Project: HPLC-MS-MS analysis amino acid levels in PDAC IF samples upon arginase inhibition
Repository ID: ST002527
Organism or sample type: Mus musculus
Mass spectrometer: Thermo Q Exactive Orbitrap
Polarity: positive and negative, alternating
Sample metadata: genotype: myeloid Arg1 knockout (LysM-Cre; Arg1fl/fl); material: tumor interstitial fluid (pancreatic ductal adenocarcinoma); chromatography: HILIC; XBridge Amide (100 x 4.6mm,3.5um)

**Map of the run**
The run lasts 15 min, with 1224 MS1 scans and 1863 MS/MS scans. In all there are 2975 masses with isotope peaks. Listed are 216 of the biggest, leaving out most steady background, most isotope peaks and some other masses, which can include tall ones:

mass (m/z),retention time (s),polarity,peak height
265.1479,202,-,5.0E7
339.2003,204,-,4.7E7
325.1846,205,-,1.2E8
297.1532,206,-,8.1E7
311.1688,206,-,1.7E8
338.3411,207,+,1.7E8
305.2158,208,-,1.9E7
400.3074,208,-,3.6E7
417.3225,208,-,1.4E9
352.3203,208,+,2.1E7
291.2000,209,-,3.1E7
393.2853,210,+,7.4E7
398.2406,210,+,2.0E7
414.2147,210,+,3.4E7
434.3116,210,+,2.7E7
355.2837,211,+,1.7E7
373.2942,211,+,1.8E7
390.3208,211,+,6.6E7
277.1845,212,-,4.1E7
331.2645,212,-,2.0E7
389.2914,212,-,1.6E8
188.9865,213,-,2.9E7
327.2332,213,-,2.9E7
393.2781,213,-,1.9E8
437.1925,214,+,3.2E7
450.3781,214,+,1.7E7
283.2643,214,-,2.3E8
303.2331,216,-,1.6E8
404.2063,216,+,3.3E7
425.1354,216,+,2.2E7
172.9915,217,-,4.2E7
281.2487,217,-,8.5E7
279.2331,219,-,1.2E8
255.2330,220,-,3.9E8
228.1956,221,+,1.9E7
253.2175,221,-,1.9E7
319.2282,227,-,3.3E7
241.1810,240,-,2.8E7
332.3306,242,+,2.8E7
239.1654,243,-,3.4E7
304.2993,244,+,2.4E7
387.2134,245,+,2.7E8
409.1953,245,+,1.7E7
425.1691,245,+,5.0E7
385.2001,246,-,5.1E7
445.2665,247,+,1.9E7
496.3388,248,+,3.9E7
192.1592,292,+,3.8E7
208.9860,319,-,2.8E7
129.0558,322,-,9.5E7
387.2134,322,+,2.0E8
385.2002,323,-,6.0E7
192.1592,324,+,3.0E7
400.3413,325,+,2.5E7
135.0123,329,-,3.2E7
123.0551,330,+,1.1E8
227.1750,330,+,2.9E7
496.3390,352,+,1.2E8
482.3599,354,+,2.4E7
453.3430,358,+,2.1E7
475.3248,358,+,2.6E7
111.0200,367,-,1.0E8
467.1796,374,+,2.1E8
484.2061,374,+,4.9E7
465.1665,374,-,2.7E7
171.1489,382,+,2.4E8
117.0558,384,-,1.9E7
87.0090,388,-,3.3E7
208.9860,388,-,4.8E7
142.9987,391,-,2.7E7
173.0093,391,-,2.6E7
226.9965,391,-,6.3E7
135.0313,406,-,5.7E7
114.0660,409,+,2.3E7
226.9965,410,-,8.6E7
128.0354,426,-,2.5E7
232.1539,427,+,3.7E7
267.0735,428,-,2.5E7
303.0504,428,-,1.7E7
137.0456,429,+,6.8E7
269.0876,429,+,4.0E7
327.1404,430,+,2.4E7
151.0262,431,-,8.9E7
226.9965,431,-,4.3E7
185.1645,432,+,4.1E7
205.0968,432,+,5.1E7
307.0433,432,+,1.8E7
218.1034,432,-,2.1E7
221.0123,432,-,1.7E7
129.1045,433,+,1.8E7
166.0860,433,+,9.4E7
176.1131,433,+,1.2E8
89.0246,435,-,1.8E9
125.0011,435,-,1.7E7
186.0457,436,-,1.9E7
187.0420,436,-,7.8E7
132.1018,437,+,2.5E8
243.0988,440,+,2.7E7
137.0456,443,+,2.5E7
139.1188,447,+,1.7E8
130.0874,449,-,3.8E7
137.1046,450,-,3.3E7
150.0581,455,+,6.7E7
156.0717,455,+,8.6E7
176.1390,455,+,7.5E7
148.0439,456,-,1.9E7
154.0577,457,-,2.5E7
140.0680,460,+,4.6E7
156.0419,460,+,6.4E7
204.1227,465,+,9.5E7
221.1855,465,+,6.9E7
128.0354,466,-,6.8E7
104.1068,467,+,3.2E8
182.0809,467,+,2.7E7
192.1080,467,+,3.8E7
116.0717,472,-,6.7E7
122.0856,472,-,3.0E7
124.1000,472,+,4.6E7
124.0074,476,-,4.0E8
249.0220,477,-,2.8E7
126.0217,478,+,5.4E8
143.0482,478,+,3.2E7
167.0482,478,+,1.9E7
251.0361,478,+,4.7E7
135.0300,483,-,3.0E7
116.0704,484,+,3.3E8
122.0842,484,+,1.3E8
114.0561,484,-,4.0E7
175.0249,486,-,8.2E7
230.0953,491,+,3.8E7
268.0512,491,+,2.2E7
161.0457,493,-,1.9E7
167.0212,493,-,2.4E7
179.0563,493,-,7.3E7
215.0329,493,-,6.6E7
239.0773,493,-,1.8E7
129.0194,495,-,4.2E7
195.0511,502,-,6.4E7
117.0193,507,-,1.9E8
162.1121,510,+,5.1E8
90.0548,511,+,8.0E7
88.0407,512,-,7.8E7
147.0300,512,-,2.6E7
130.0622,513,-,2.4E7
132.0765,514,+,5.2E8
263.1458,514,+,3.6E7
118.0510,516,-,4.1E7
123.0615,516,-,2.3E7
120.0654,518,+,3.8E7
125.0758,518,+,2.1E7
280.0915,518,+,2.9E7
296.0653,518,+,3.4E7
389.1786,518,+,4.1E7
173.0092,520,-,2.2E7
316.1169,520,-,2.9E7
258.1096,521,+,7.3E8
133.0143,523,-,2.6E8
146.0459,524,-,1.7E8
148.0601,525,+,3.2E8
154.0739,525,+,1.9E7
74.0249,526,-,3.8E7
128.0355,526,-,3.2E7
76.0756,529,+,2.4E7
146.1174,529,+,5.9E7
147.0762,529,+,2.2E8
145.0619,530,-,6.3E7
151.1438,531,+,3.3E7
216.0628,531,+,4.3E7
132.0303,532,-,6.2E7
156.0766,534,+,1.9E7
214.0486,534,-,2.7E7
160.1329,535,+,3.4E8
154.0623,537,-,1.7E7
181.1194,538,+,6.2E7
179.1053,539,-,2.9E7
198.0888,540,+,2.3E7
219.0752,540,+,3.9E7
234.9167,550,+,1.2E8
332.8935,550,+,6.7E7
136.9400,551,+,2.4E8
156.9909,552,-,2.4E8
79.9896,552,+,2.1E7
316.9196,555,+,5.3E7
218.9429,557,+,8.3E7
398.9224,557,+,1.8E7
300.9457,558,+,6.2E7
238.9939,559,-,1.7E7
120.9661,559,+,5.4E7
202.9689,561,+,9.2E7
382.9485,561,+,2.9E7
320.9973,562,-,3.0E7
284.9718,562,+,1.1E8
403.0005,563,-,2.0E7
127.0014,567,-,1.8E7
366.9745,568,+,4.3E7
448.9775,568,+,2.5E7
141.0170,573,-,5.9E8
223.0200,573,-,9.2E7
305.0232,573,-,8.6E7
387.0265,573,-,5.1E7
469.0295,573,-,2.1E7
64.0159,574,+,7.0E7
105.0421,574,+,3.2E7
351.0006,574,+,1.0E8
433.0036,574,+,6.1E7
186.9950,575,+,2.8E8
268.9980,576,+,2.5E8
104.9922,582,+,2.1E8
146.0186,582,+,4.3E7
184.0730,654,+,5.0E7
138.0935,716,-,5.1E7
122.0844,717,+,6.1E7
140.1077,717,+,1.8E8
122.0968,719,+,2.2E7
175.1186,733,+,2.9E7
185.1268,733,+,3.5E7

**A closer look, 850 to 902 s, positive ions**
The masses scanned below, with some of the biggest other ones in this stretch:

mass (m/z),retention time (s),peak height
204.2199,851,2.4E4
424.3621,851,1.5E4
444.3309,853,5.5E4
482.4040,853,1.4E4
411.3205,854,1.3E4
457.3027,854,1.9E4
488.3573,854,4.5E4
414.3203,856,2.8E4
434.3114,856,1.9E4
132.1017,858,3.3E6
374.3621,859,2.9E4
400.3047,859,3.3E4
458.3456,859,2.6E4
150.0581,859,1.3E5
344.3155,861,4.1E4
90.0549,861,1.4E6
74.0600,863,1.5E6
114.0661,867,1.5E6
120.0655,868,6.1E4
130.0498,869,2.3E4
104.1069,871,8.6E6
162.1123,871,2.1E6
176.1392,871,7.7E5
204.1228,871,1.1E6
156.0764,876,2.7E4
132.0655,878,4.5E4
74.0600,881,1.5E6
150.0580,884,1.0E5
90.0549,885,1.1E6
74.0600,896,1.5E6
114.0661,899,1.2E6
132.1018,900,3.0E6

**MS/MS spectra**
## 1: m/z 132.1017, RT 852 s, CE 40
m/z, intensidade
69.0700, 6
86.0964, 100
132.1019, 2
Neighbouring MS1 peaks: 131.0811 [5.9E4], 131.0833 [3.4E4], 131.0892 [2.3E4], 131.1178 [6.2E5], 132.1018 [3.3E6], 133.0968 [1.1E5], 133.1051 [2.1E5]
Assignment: Likely formula C6H13NO2 ([M+H]+, ion C6H14NO2+). Likely class: Carboxylic acids and derivatives.
Structure candidates for C6H13NO2 [M+H]+, most likely first: 0.34 Leucine, CC(C)CC(N)C(=O)O; 0.08 Isoleucine, CCC(C)C(N)C(=O)O; 0.04 Norleucine, CCCCC(N)C(=O)O; 0.54 other
Peaks: m/z 132.1019 precursor; m/z 86.0964 C5H12N+; m/z 69.0700 C5H9+

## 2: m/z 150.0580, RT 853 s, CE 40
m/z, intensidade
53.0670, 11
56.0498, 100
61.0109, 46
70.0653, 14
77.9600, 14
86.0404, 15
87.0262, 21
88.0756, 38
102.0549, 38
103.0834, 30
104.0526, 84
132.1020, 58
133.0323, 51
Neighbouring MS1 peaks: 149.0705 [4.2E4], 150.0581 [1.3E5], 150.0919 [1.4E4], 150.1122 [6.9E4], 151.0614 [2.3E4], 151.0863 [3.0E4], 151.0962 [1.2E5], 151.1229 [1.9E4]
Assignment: Losses from the precursor: NH3 to 133.0323, CH2O2 to 104.0526, CH4S to 102.0549. Small ions: 102.0549 C4H8NO2+, 88.0756 C4H10NO+, 70.0653 C4H8N+, 56.0498 C3H6N+.

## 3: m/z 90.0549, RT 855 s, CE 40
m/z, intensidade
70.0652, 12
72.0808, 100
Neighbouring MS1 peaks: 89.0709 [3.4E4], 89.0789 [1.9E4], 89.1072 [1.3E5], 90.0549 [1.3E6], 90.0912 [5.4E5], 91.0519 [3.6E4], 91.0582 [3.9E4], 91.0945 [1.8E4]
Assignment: Ion formula C3H8NO2+; adduct and structure open. Much of the strong signal is not assigned to this ion.

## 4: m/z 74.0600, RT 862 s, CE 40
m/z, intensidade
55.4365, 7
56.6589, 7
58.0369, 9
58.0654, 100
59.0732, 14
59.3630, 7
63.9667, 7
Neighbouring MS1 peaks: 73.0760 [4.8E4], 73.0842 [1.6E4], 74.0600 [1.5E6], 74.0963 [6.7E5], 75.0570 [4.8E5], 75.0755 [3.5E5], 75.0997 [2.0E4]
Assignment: Ion formula C3H8NO+; adduct and structure open.

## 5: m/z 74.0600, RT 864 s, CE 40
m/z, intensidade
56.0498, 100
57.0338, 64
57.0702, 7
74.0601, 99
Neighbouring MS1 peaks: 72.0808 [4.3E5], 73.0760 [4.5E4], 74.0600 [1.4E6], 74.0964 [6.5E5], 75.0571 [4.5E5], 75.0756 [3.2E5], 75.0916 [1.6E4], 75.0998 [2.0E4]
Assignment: Tentatively Aminoacetone, CC(=O)CN (C3H7NO, [M+H]+).
Structure candidates for C3H7NO [M+H]+, most likely first: 0.52 Aminoacetone, CC(=O)CN; 0.48 other
Peaks: m/z 74.0601 precursor; m/z 57.0338 C3H5O+; m/z 56.0498 C3H6N+

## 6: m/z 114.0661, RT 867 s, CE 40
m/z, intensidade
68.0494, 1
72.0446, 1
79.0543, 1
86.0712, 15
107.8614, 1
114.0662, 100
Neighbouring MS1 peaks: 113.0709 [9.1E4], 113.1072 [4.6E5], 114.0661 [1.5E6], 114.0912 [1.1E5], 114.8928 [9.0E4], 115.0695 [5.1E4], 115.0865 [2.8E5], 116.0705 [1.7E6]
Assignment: Likely formula C4H7N3O ([M+H]+, ion C4H8N3O+).
Structure candidates for C4H7N3O [M+H]+, most likely first: 0.24 Creatinine, Cn1cc(O)nc1N; 0.76 other
Peaks: m/z 114.0662 precursor; m/z 86.0712 C3H8N3+; m/z 72.0446 C3H6NO+

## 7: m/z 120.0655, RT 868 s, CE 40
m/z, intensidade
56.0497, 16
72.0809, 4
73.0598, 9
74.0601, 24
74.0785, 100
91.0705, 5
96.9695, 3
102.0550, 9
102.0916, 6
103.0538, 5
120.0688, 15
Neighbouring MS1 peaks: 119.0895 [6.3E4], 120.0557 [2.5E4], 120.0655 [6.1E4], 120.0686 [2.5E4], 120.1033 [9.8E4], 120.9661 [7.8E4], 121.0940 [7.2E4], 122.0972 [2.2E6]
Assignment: Ion formula C4H10NO3+; adduct and structure open. The spectrum may be mixed.

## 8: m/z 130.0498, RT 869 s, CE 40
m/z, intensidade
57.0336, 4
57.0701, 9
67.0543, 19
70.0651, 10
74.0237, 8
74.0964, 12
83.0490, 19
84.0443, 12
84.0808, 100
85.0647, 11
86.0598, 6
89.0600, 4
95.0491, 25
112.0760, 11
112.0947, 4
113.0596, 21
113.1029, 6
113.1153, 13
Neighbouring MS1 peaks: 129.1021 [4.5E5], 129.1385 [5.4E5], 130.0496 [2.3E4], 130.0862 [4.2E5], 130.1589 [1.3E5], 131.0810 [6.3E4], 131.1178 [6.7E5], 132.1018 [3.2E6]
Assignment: Ion formula probably C5H8NO3+. This spectrum alone may not be enough to confirm it. The spectrum may be mixed.

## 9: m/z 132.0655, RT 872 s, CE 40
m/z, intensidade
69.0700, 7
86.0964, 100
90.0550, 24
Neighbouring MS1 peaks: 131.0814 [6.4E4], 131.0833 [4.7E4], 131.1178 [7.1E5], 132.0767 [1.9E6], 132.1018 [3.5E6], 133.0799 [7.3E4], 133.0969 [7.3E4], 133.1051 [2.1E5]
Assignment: Likely formula C5H9NO3 ([M+H]+, ion C5H10NO3+). Much of the strong signal is not assigned to this ion. The spectrum may be mixed.

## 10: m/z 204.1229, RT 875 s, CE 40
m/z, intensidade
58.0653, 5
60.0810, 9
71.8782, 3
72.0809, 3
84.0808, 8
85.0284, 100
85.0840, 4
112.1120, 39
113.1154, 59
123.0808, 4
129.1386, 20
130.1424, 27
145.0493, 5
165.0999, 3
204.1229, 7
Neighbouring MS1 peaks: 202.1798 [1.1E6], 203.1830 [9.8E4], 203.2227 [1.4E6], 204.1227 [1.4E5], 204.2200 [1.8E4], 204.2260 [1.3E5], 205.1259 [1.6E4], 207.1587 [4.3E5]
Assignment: [M]+ of C9H18NO4; a weak lead is Acetylcarnitine, CC(=O)OC(CC(=O)O)C[N+](C)(C)C or something close to it. The spectrum may be mixed.
Peaks: m/z 204.1229 precursor; m/z 145.0493 C6H9O4+; m/z 123.0808 C8H11O+; m/z 112.1120 C7H14N+; m/z 85.0284 C4H5O2+; m/z 84.0808 C5H10N+; m/z 60.0810 C3H10N+; m/z 58.0653 C3H8N+

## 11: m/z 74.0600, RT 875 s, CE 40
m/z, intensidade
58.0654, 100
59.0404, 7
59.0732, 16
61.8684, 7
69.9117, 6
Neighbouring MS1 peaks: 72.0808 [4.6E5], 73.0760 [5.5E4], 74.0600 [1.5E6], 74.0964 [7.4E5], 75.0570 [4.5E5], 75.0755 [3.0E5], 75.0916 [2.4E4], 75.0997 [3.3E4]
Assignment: Ion formula C3H8NO+; adduct and structure open.

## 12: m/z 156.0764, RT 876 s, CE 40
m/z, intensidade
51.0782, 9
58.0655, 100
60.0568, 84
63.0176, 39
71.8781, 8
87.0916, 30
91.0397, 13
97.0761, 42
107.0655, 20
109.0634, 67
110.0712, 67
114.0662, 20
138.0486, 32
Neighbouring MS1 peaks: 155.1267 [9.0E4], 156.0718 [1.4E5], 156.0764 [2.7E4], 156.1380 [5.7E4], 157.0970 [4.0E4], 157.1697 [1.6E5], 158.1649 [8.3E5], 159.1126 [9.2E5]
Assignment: [M+H]+ of C6H9N3O2, probably histidine, NC(Cc1c[nH]cn1)C(=O)O. Likely class: Carboxylic acids and derivatives. The spectrum may be mixed.
Structure candidates for C6H9N3O2 [M+H]+, most likely first: 0.81 histidine, NC(Cc1c[nH]cn1)C(=O)O; 0.19 other
Peaks: m/z 114.0662 C4H8N3O+; m/z 110.0712 C5H8N3+ histidine immonium; m/z 109.0634 C5H7N3+•; m/z 97.0761 C5H9N2+; m/z 58.0655 C3H8N+

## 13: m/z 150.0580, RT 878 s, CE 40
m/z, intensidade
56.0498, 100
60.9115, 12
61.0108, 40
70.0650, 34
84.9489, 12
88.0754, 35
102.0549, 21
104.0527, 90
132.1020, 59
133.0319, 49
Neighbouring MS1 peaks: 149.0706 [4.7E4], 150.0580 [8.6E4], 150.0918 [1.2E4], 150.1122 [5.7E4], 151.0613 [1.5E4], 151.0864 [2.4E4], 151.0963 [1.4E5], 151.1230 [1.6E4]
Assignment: Losses from the precursor: NH3 to 133.0319, CH2O2 to 104.0527, CH4S to 102.0549. Small ions: 102.0549 C4H8NO2+, 88.0754 C4H10NO+, 70.0650 C4H8N+, 56.0498 C3H6N+.

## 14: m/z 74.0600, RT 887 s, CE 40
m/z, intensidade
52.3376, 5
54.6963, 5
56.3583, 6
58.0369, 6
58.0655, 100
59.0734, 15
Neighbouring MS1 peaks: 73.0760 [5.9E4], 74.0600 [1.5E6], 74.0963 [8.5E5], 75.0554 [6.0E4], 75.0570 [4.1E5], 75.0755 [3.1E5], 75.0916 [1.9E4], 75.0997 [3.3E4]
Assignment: Ion formula C3H8NO+; adduct and structure open.

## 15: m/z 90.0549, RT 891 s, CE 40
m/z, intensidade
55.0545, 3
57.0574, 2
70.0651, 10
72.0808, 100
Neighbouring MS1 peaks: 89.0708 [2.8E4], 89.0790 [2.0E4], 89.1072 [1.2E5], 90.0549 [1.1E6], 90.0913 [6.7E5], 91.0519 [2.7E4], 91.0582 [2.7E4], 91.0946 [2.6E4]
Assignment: Ion formula C3H8NO2+; adduct and structure open. Much of the strong signal is not assigned to this ion.

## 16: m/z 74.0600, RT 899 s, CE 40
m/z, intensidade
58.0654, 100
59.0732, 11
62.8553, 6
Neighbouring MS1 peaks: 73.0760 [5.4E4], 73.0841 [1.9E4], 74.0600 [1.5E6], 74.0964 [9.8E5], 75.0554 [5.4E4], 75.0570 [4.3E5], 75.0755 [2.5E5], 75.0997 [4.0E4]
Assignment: Ion formula C3H8NO+; adduct and structure open.

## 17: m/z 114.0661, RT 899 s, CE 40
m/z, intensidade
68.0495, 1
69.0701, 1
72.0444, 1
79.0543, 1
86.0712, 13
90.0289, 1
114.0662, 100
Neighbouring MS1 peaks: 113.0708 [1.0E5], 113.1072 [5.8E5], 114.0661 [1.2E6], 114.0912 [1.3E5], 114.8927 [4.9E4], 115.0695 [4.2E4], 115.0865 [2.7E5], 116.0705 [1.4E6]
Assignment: [M+H]+ of C4H7N3O; a weak lead is Creatinine, CN1CC(=O)NC1=N or something close to it. Likely class: Carboxylic acids and derivatives.
Structure candidates, most likely first: 0.27 Creatinine, CN1CC(=O)NC1=N as [M+H]+; 0.07 Creatine, CN(CC(=O)O)C(=N)N as [M+H-H2O]+; 0.66 other
Peaks: m/z 114.0662 precursor; m/z 86.0712 C3H8N3+; m/z 72.0444 C3H6NO+

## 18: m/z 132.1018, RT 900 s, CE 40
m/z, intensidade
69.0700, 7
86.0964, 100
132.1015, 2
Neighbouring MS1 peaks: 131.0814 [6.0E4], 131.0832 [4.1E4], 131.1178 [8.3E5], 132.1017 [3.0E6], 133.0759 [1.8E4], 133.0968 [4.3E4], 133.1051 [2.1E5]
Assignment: Likely formula C6H13NO2 ([M+H]+, ion C6H14NO2+). Likely class: Carboxylic acids and derivatives.
Structure candidates for C6H13NO2 [M+H]+, most likely first: 0.34 Leucine, CC(C)CC(N)C(=O)O; 0.08 Isoleucine, CCC(C)C(N)C(=O)O; 0.03 Norleucine, CCCCC(N)C(=O)O; 0.55 other
Peaks: m/z 132.1015 precursor; m/z 86.0964 C5H12N+; m/z 69.0700 C5H9+

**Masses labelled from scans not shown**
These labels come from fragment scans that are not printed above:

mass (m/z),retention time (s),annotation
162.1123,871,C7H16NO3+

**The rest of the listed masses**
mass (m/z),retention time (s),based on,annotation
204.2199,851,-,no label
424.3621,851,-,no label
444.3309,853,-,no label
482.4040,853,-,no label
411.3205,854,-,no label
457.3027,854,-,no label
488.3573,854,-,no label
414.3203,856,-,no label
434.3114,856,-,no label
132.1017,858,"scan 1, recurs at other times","probably C6H13NO2 [M+H]+ (perhaps background, or a peak's tail)"
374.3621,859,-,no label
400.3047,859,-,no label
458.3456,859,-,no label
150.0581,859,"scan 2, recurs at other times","no label (perhaps background, or a peak's tail)"
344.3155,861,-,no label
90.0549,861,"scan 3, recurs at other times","probably C3H8NO2+ (the spectrum may be mixed) (perhaps background, or a peak's tail)"
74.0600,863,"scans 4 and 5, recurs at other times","tentatively Aminoacetone, C3H7NO [M+H]+ (perhaps background, or a peak's tail)"
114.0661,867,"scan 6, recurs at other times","probably C4H7N3O [M+H]+ (perhaps background, or a peak's tail)"
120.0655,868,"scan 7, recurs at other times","probably C4H10NO3+ (the spectrum may be mixed) (perhaps background, or a peak's tail)"
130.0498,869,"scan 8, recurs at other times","tentatively C5H8NO3+ (the spectrum may be mixed) (perhaps background, or a peak's tail)"
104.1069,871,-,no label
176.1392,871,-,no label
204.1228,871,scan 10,"tentatively Acetylcarnitine or an isomer, C9H18NO4 [M]+ (the spectrum may be mixed)"
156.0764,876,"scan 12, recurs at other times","likely histidine, C6H9N3O2 [M+H]+ (the spectrum may be mixed) (perhaps background, or a peak's tail)"
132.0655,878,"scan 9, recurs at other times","probably C5H9NO3 [M+H]+ (the spectrum may be mixed) (perhaps background, or a peak's tail)"
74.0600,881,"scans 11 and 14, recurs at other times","probably C3H8NO+ (perhaps background, or a peak's tail)"
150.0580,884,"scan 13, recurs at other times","no label (perhaps background, or a peak's tail)"
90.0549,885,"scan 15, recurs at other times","probably C3H8NO2+ (the spectrum may be mixed) (perhaps background, or a peak's tail)"
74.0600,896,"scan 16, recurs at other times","probably C3H8NO+ (perhaps background, or a peak's tail)"
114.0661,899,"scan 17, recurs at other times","tentatively Creatinine or an isomer, C4H7N3O [M+H]+ (perhaps background, or a peak's tail)"
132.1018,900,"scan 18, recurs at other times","probably C6H13NO2 [M+H]+ (perhaps background, or a peak's tail)"